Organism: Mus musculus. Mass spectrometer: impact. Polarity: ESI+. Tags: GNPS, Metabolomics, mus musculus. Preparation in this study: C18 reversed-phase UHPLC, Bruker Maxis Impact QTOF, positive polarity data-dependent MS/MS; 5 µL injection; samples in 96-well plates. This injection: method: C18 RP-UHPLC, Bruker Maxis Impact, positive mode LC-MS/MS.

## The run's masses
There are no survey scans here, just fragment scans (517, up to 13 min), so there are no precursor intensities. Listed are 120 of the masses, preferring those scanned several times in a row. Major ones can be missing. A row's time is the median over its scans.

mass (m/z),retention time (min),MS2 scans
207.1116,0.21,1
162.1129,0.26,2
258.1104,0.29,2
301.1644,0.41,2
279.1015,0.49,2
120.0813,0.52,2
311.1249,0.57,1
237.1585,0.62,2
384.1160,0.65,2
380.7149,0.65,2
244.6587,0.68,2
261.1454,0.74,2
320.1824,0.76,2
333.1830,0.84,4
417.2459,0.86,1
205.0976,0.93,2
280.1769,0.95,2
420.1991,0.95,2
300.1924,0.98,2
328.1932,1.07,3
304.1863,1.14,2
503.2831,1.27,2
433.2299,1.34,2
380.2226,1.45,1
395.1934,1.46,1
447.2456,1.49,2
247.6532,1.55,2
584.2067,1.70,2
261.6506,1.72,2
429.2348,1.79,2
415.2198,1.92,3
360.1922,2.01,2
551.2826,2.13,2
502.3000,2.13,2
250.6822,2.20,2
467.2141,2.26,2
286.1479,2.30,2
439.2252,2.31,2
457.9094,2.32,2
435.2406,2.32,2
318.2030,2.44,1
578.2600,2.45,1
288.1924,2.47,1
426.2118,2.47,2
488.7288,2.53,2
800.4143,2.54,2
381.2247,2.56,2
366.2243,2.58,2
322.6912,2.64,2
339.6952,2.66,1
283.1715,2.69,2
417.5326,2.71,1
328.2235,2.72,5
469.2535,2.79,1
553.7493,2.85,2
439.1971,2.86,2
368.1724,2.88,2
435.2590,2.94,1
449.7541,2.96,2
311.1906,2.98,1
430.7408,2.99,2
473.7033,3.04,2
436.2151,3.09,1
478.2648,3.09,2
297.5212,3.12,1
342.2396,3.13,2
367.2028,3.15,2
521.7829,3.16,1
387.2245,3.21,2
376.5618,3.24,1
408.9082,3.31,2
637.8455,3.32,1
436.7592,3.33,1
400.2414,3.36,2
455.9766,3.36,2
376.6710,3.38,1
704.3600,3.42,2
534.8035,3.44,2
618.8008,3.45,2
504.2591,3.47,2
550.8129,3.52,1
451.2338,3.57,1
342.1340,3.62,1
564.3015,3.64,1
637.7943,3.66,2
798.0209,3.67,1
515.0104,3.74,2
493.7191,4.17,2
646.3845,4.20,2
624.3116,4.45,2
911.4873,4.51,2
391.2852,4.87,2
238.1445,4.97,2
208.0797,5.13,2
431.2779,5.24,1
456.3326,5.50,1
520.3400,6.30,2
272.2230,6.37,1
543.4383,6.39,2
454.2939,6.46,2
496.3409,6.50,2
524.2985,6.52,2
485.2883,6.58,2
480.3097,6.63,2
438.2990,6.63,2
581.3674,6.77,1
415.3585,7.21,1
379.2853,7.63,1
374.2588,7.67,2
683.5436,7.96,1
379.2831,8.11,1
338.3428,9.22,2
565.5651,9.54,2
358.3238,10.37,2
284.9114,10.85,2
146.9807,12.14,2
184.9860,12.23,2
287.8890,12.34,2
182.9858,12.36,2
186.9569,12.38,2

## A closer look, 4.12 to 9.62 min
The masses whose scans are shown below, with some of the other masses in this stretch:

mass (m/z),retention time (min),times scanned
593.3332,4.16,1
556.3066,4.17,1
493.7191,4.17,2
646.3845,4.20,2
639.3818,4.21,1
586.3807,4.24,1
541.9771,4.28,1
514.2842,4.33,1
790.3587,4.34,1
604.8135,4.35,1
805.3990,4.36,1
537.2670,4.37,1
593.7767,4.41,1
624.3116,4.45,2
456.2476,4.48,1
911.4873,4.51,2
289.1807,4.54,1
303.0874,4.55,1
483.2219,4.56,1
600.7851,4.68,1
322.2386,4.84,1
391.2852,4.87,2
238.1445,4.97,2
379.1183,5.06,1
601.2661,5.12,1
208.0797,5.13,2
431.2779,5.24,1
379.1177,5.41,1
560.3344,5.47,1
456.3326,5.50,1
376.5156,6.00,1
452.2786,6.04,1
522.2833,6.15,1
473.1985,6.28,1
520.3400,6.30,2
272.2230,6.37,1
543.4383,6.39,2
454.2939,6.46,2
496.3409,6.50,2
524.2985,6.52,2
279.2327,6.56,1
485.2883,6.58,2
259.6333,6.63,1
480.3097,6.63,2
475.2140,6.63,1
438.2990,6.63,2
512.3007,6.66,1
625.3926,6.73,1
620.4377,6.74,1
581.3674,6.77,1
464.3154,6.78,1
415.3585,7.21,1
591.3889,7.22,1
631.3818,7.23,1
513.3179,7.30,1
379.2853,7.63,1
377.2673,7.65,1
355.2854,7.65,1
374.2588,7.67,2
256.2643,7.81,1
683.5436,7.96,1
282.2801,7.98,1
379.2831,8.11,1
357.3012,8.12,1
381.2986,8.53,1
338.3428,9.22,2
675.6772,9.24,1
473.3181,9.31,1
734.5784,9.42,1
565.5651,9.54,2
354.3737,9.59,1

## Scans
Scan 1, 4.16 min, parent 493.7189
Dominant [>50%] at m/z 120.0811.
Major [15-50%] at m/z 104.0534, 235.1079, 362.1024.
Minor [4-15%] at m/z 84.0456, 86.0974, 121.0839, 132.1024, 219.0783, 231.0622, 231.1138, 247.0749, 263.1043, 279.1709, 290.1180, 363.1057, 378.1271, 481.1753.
Small ions: 132.1024 C6H14NO2+. No confident formula. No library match.

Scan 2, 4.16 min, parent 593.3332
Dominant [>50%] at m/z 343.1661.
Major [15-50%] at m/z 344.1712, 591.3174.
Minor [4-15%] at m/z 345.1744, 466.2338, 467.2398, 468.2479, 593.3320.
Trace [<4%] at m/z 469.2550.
C33H45N4O6+; most likely C33H44N4O6 as [M+H]+. No structure assigned. Class: Tetrapyrroles and derivatives.
Structure candidates for C33H44N4O6 [M+H]+, most likely first: CCC1=C(C)C(=O)NC1CC1=NC(=Cc2[nH]c(CC3NC(=O)C(CC)C3C)c(C)c2CCC(=O)O)C(CCC(=O)O)=C1C (in silico), p=0.12; CCC=C(C)C(Cc1[nH]c(C=C2N=C(CC3NC(=O)C(C)=C3CC)C(C)=C2CCC(=O)O)c(CCC(=O)O)c1C)NC=O, p=0.04; none of these, p=0.84
Assigned peaks: 593.3320: C33H45N4O6+ precursor; 466.2338: C26H32N3O5+; 343.1661: C19H23N2O4+

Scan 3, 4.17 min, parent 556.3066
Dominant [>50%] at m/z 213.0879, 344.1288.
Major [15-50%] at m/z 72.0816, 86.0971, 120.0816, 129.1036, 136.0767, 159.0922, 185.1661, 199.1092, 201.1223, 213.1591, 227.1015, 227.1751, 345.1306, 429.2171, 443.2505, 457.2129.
Small ions: 159.0922 C10H11N2+, 86.0971 C5H12N+, 72.0816 C4H10N+. Often a marker: 159.0922 (tryptophan immonium), 86.0971 (leucine or isoleucine immonium); isomers are possible. No confident formula. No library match.

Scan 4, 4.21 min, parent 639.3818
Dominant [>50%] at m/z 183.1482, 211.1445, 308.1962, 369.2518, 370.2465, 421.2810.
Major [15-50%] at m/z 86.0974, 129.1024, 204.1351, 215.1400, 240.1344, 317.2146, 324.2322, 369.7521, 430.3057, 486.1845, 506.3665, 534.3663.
No confident formula. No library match.

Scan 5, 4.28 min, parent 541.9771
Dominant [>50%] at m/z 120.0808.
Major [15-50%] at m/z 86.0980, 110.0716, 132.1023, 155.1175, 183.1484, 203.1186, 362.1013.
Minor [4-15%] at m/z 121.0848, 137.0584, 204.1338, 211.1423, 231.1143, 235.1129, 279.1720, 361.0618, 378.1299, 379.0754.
Small ions: 132.1023 C6H14NO2+, 110.0716 C5H8N3+. Often a marker: 110.0716 (histidine immonium); isomers are possible. No confident formula. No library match.

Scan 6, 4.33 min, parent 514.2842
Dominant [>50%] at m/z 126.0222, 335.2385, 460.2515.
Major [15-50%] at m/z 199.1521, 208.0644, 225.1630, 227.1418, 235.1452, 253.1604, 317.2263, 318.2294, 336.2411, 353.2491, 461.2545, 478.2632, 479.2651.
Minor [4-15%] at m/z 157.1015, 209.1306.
[M+H]+ of C26H43NO7S; best candidate, uncertain: 7-oxo-taurodeoxycholate, CC(CCC(=O)NCCS(=O)(=O)O)C1CCC2C3C(=O)CC4CC(O)CCC4(C)C3CC(O)C12C. Class: Steroids and steroid derivatives.
Structure candidates for C26H43NO7S [M+H]+, most likely first: 7-oxo-taurodeoxycholate, CC(CCC(=O)NCCS(=O)(=O)O)C1CCC2C3C(=O)CC4CC(O)CCC4(C)C3CC(O)C12C, p=0.51; none of these, p=0.49
Assigned peaks: 478.2632: C26H40NO5S+; 460.2515: C26H38NO4S+; 353.2491: C24H33O2+; 335.2385: C24H31O+; 318.2294: C16H32NO5+; 317.2263: C24H29+; 253.1604: C18H21O+; 208.0644: C7H14NO4S+; 199.1521: C12H23S+; 157.1015: C12H13+; 126.0222: C2H8NO3S+

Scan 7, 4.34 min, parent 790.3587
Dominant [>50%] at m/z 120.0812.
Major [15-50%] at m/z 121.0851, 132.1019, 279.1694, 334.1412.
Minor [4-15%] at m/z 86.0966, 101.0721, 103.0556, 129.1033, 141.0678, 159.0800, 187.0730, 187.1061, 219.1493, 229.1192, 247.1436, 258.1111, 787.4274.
Small ions: 86.0966 C5H12N+. No confident formula. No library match.

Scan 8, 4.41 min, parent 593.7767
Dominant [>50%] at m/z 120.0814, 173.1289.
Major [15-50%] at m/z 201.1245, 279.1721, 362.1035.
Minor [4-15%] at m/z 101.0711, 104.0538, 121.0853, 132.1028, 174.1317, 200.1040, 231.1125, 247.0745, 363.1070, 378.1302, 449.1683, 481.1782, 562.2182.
Small ions: 173.1289 C8H17N2O2+, 132.1028 C6H14NO2+, 101.0711 C4H9N2O+. No confident formula. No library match.

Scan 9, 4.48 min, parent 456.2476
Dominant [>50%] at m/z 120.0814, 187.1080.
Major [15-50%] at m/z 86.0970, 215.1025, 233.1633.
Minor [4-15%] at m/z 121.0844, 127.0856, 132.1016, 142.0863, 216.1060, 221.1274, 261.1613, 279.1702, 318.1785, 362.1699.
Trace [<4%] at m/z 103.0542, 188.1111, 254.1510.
Small ions: 86.0970 C5H12N+. Often a marker: 86.0970 (leucine or isoleucine immonium); isomers are possible. No confident formula. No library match.

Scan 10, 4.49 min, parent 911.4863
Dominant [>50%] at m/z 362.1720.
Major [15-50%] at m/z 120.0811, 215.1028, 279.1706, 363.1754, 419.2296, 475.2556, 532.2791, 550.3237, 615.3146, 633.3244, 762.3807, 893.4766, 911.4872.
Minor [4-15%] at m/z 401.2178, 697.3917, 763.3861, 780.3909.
C45H67N8O12+; most likely C45H66N8O12 as [M+H]+. No structure assigned.
Assigned peaks: 911.4872: C45H67N8O12+ precursor; 893.4766: C45H65N8O11+; 763.3861: C43H51N6O7+; 762.3807: C36H54N6O12+•; 532.2791: C26H38N5O7+; 401.2178: C20H33O8+; 362.1720: C18H24N3O5+; 279.1706: C15H23N2O3+; 215.1028: C9H15N2O4+

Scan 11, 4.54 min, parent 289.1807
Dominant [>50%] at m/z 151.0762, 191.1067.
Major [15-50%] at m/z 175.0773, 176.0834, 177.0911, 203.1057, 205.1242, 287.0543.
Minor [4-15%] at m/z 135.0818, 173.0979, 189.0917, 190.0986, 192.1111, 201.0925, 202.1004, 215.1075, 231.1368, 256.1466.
C18H25O3+; most likely C18H24O3 as [M+H]+. No structure assigned.
Assigned peaks: 256.1466: C17H20O2+•; 215.1075: C14H15O2+; 202.1004: C13H14O2+•; 201.0925: C13H13O2+; 191.1067: C12H15O2+; 190.0986: C12H14O2+•; 189.0917: C12H13O2+; 177.0911: C11H13O2+; 176.0834: C11H12O2+•; 151.0762: C9H11O2+; 135.0818: C9H11O+

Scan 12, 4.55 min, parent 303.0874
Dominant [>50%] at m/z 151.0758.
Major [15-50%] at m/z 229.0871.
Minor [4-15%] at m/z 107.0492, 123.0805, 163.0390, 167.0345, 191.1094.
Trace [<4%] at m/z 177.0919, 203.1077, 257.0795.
Ion formula C16H15O6+; adduct and structure open.
Assigned peaks: 229.0871: C14H13O3+; 167.0345: C8H7O4+; 163.0390: C9H7O3+; 151.0758: C9H11O2+; 123.0805: C8H11O+; 107.0492: C7H7O+

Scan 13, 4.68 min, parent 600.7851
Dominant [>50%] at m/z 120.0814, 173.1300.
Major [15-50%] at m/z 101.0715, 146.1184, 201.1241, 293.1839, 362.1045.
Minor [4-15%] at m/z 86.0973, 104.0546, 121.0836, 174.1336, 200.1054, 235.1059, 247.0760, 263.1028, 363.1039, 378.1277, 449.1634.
Small ions: 146.1184 C7H16NO2+, 101.0715 C4H9N2O+, 86.0973 C5H12N+. No confident formula. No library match.

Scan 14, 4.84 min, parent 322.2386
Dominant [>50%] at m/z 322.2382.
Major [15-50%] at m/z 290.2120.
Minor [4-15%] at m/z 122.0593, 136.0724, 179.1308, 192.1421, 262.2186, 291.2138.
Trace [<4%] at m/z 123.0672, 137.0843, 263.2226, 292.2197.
C19H32NO3+; most likely C19H31NO3 as [M+H]+. No structure assigned. This scan alone may not settle the call.
Structure candidates for C19H31NO3 [M+H]+, most likely first: Penicolinate D, COC(=O)c1ccc(CCCCCCCCCCC(C)O)cn1, p=0.09; CCCCCCCCC1CCC(O)c2[nH]c(C)c(OC)c(=O)c21, p=0.03; none of these, p=0.88
Assigned peaks: 322.2382: C19H32NO3+ precursor; 290.2120: C18H28NO2+; 179.1308: C11H17NO+•

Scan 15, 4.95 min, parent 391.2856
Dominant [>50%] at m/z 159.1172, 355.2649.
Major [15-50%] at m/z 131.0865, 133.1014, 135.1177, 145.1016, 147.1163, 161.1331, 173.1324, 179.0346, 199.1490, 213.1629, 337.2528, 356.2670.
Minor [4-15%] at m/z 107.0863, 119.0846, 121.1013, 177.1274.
C24H39O4+; most likely C24H38O4 as [M+H]+. No structure assigned. Class: Steroids and steroid derivatives.
Structure candidates, most likely first: CC(CCC(=O)O)C1CCC2C3CC(=O)C4CC(O)CCC4(C)C3CCC12C as [M+H]+, p=0.16; 3beta,7beta-Dihydroxychol-5-en-24-oic Acid, CC(CCC(=O)O)C1CCC2C3C(O)C=C4CC(O)CCC4(C)C3CCC12C as [M+H]+, p=0.06; Muricholic acid, CC(CCC(=O)O)C1CCC2C3C(O)C(O)C4CC(O)CCC4(C)C3CCC12C as [M+H-H2O]+, p=0.04; 12alpha-hydroxy-3-oxo-5beta-cholan-24-oate, CC(CCC(=O)O)C1CCC2C3CCC4CC(=O)CCC4(C)C3CC(O)C12C as [M+H]+, p=0.04; none of these, p=0.70
Assigned peaks: 355.2649: C24H35O2+; 337.2528: C24H33O+; 199.1490: C15H19+; 179.0346: C9H7O4+; 177.1274: C12H17O+; 173.1324: C13H17+; 161.1331: C12H17+; 159.1172: C12H15+; 147.1163: C11H15+; 145.1016: C11H13+; 135.1177: C10H15+; 133.1014: C10H13+; 131.0865: C10H11+; 121.1013: C9H13+; 107.0863: C8H11+

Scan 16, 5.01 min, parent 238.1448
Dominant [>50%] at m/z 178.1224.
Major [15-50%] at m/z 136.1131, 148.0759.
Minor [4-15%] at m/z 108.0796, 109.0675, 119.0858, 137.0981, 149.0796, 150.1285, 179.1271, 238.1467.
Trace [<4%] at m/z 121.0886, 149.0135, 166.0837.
C13H20NO3+; most likely C13H19NO3 as [M+H]+. No structure assigned.
Assigned peaks: 238.1467: C13H20NO3+ precursor; 178.1224: C11H16NO+; 150.1285: C10H16N+; 148.0759: C9H10NO+; 136.1131: C9H14N+; 119.0858: C9H11+

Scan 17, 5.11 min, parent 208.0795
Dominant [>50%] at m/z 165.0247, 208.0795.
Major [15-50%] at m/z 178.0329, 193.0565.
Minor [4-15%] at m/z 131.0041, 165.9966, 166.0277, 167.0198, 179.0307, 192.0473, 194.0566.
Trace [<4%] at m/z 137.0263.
Tentative composition C11H14NOS+. The call may need more than this one scan.
Assigned peaks: 208.0795: C11H14NOS+ precursor; 193.0565: C10H11NOS+•; 178.0329: C9H8NOS+; 165.0247: C8H7NOS+•

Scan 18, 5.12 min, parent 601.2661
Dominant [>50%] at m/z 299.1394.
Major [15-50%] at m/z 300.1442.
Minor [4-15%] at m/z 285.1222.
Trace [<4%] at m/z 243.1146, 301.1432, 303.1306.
Ion formula C33H37N4O7+; adduct and structure open. Class: Tetrapyrroles and derivatives.
Assigned peaks: 299.1394: C17H19N2O3+; 285.1222: C13H19NO6+•

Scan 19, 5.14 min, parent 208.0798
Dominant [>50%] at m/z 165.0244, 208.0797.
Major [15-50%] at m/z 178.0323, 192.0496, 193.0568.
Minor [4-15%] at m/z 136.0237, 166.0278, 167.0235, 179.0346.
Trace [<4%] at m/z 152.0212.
C11H14NOS+; most likely C11H13NOS as [M+H]+. No structure assigned.
Assigned peaks: 208.0797: C11H14NOS+ precursor; 193.0568: C10H11NOS+•; 178.0323: C9H8NOS+; 165.0244: C8H7NOS+•

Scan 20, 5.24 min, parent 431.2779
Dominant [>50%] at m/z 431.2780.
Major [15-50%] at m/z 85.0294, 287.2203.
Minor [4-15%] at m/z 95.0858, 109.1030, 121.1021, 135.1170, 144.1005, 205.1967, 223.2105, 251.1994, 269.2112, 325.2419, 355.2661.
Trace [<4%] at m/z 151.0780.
[M+Na]+ of C24H40O5; a weak lead is cholic acid, CC(CCC(=O)O)C1CCC2C3C(O)CC4CC(O)CCC4(C)C3CC(O)C12C or something close to it.
Structure candidates for C24H40O5 [M+Na]+, most likely first: cholic acid, CC(CCC(=O)O)C1CCC2C3C(O)CC4CC(O)CCC4(C)C3CC(O)C12C, p=0.22; 3alpha,11beta,12beta-Trihydroxy-5beta-cholan-24-oic Acid, CC(CCC(=O)O)C1CCC2C3CCC4CC(O)CCC4(C)C3C(O)C(O)C12C, p=0.08; Muricholic acid, CC(CCC(=O)O)C1CCC2C3C(O)C(O)C4CC(O)CCC4(C)C3CCC12C, p=0.06; 3alpha,12alpha,16alpha-Trihydroxy-5beta-cholan-24-oic Acid, CC(CCC(=O)O)C1C(O)CC2C3CCC4CC(O)CCC4(C)C3CC(O)C21C, p=0.03; CC(CCC(=O)O)C1CCC2C3CCC4CC(O)CCC4(C)C3(O)C(O)CC12C, p=0.03; none of these, p=0.58
Assigned peaks: 431.2780: C24H40NaO5+ precursor; 269.2112: C16H29O3+; 251.1994: C14H28NaO2+; 205.1967: C15H25+; 135.1170: C10H15+; 121.1021: C9H13+; 95.0858: C7H11+; 85.0294: C4H5O2+

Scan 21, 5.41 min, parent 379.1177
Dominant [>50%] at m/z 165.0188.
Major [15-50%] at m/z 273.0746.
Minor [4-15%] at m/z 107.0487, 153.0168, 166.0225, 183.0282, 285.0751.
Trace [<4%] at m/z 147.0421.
C22H19O6+; most likely C22H18O6 as [M+H]+. No structure assigned. This scan alone may not settle the call.
Assigned peaks: 165.0188: C8H5O4+; 107.0487: C7H7O+

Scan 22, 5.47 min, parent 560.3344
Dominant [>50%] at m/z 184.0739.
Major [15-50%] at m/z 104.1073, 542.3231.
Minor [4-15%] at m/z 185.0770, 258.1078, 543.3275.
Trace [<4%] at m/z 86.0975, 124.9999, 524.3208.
Probably LPC 20:4;O, C28H50NO8P, as [M+H]+.
Assigned peaks: 184.0739: C5H15NO4P+; 104.1073: C5H14NO+

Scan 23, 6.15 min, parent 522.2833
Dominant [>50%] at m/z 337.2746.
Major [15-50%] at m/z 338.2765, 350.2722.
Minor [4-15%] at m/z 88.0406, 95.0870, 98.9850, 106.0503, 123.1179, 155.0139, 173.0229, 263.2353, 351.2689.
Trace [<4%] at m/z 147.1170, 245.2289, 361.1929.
Ion formula C24H45NO9P+; adduct and structure open. Class: Glycerophospholipids.
Assigned peaks: 337.2746: C21H37O3+; 123.1179: C9H15+; 106.0503: C3H8NO3+; 98.9850: H4O4P+

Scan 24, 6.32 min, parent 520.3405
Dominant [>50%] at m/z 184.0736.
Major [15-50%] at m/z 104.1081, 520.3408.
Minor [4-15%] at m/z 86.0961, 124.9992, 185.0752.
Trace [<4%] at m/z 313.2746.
lysophosphatidylcholine; LPC 18:2; C26H50NO7P; [M+H]+.
Assigned peaks: 520.3408: C26H51NO7P+ precursor; 184.0736: C5H15NO4P+; 104.1081: C5H14NO+; 86.0961: C5H12N+

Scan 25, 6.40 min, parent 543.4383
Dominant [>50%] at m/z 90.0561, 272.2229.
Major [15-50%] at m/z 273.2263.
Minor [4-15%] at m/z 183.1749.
Ion formula C30H59N2O6+; adduct and structure open. Class: Carboxylic acids and derivatives.
Assigned peaks: 272.2229: C15H30NO3+; 183.1749: C12H23O+; 90.0561: C3H8NO2+

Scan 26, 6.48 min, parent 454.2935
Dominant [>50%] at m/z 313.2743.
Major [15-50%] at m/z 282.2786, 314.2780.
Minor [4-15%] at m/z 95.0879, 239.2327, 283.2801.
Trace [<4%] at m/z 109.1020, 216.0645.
LPE 16:0, C21H44NO7P, [M+H]+; lysophosphatidylethanolamine by its class-specific fragments.
Assigned peaks: 313.2743: C19H37O3+

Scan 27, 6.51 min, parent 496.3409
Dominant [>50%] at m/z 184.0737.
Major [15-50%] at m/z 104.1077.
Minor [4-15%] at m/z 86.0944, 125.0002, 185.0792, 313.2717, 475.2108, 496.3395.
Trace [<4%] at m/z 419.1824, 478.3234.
lysophosphatidylcholine; LPC 16:0; C24H50NO7P; [M+H]+.
Assigned peaks: 496.3395: C24H51NO7P+ precursor; 184.0737: C5H15NO4P+; 125.0002: C2H6O4P+; 104.1077: C5H14NO+

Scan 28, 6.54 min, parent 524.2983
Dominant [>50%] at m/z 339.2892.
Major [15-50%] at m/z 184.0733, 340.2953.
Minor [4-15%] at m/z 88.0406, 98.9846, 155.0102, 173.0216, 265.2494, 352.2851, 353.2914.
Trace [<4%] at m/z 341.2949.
[M+H]+ of C24H46NO9P. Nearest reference: LPS 18:1; the fit is partial. Compound class: lysophosphatidylserine.
Assigned peaks: 352.2851: C21H38NO3+; 339.2892: C21H39O3+; 173.0216: C3H10O6P+; 155.0102: C3H8O5P+; 98.9846: H4O4P+

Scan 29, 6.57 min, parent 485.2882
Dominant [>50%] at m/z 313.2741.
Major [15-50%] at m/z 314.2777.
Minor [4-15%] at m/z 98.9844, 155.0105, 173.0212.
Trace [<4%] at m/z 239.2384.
LPG 16:0, C22H45O9P, [M+H]+ (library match). (lysophosphatidylglycerol).
Assigned peaks: 313.2741: C19H37O3+; 239.2384: C16H31O+; 173.0212: C3H10O6P+; 155.0105: C3H8O5P+

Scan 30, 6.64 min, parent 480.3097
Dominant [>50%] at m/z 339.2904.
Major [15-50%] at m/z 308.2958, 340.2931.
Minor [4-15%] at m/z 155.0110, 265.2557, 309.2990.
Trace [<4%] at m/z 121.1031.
lysophosphatidylethanolamine; LPE 18:1; C23H46NO7P; [M+H]+.
Assigned peaks: 339.2904: C21H39O3+; 308.2958: C20H38NO+; 155.0110: C3H8O5P+

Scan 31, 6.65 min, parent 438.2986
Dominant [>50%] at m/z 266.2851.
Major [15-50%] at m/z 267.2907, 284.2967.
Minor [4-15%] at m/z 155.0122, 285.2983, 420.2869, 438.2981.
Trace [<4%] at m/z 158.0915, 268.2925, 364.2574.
C21H45NO6P+; most likely C21H44NO6P as [M+H]+. No structure assigned. Class: Glycerophospholipids.
Assigned peaks: 438.2981: C21H45NO6P+ precursor; 284.2967: C18H38NO+; 266.2851: C18H36N+

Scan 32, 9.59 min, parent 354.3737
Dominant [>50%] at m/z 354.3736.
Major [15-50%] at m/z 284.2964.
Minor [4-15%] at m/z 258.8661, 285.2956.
Ion formula C23H48NO+; adduct and structure open.
Structure candidates for C23H47NO [M+H]+, most likely first: N-pentan-3-yloctadecanamide, CCCCCCCCCCCCCCCCCC(=O)NC(CC)CC, p=0.11; N-(3-methylbutan-2-yl)octadecanamide, CCCCCCCCCCCCCCCCCC(=O)NC(C)C(C)C, p=0.05; amylamine-C18:0, CCCCCCCCCCCCCCCCCC(=O)NCCCCC, p=0.04; 16-methyl-N-pentan-3-ylheptadecanamide, CCC(CC)NC(=O)CCCCCCCCCCCCCCC(C)C, p=0.03; none of these, p=0.77
Assigned peaks: 354.3736: C23H48NO+ precursor; 284.2964: C18H38NO+

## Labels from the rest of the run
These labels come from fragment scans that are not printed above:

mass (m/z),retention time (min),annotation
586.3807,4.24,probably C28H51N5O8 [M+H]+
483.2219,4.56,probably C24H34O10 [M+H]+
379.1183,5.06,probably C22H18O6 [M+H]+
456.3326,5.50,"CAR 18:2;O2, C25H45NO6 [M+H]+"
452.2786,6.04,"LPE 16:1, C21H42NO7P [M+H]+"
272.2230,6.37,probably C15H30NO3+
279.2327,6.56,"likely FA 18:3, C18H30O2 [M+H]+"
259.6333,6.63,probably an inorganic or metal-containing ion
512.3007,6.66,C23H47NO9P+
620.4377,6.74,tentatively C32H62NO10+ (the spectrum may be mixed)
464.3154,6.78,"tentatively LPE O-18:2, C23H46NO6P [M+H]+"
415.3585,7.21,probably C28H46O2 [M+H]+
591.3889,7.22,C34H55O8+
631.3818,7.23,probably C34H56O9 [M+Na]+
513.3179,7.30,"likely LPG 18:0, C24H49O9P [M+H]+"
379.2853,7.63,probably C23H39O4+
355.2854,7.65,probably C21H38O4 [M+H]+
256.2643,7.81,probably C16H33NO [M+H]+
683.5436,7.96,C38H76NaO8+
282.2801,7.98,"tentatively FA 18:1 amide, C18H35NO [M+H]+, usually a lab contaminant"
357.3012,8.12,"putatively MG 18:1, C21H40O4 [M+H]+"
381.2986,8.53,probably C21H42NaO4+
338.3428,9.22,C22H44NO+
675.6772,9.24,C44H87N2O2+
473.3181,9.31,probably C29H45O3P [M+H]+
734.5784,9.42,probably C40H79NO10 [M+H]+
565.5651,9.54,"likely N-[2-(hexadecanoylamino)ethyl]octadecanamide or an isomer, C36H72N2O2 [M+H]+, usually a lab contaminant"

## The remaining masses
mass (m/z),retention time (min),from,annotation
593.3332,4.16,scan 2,probably C33H44N4O6 [M+H]+
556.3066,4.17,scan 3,not assigned
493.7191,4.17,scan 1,not assigned
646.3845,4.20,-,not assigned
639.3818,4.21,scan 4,not assigned
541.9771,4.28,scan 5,not assigned
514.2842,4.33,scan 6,"tentatively 7-oxo-taurodeoxycholate, C26H43NO7S [M+H]+"
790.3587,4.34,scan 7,not assigned
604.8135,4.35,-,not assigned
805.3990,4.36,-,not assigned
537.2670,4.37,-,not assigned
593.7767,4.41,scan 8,not assigned
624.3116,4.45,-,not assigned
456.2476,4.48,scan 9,not assigned
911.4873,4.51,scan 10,probably C45H66N8O12 [M+H]+
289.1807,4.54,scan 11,probably C18H24O3 [M+H]+
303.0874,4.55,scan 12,C16H15O6+
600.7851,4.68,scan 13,not assigned
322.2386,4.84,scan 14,probably C19H31NO3 [M+H]+
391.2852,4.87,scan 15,probably C24H38O4 [M+H]+
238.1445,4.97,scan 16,probably C13H19NO3 [M+H]+
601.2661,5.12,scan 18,C33H37N4O7+
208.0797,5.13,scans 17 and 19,probably C11H13NOS [M+H]+
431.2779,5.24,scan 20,"tentatively cholic acid or an isomer, C24H40O5 [M+Na]+"
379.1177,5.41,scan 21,probably C22H18O6 [M+H]+
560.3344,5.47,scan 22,"likely LPC 20:4;O, C28H50NO8P [M+H]+"
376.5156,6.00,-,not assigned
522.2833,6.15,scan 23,C24H45NO9P+
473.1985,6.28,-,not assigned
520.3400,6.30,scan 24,"LPC 18:2, C26H50NO7P [M+H]+"
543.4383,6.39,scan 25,C30H59N2O6+
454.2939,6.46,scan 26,"LPE 16:0, C21H44NO7P [M+H]+"
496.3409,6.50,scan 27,"LPC 16:0, C24H50NO7P [M+H]+"
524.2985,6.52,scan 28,"tentatively LPS 18:1 or an isomer, C24H46NO9P [M+H]+"
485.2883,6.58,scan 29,"putatively LPG 16:0, C22H45O9P [M+H]+"
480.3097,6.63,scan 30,"LPE 18:1, C23H46NO7P [M+H]+"
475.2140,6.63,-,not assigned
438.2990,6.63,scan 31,probably C21H44NO6P [M+H]+
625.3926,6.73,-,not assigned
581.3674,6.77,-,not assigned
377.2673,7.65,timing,probably [M+Na]+ of the molecule that gives 355.2854 (C21H38O4)
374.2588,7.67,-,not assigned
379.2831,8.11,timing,probably [M+Na]+ of the molecule that gives 357.3012 (putatively MG 18:1)
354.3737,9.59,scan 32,C23H48NO+

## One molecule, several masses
- At 7.65 min, 2 masses probably come from one molecule, C21H38O4: 355.2854 [M+H]+ and 377.2673 [M+Na]+.
- At 8.12 min, 2 masses probably come from one molecule, putatively MG 18:1 (C21H40O4): 357.3012 [M+H]+ and 379.2831 [M+Na]+.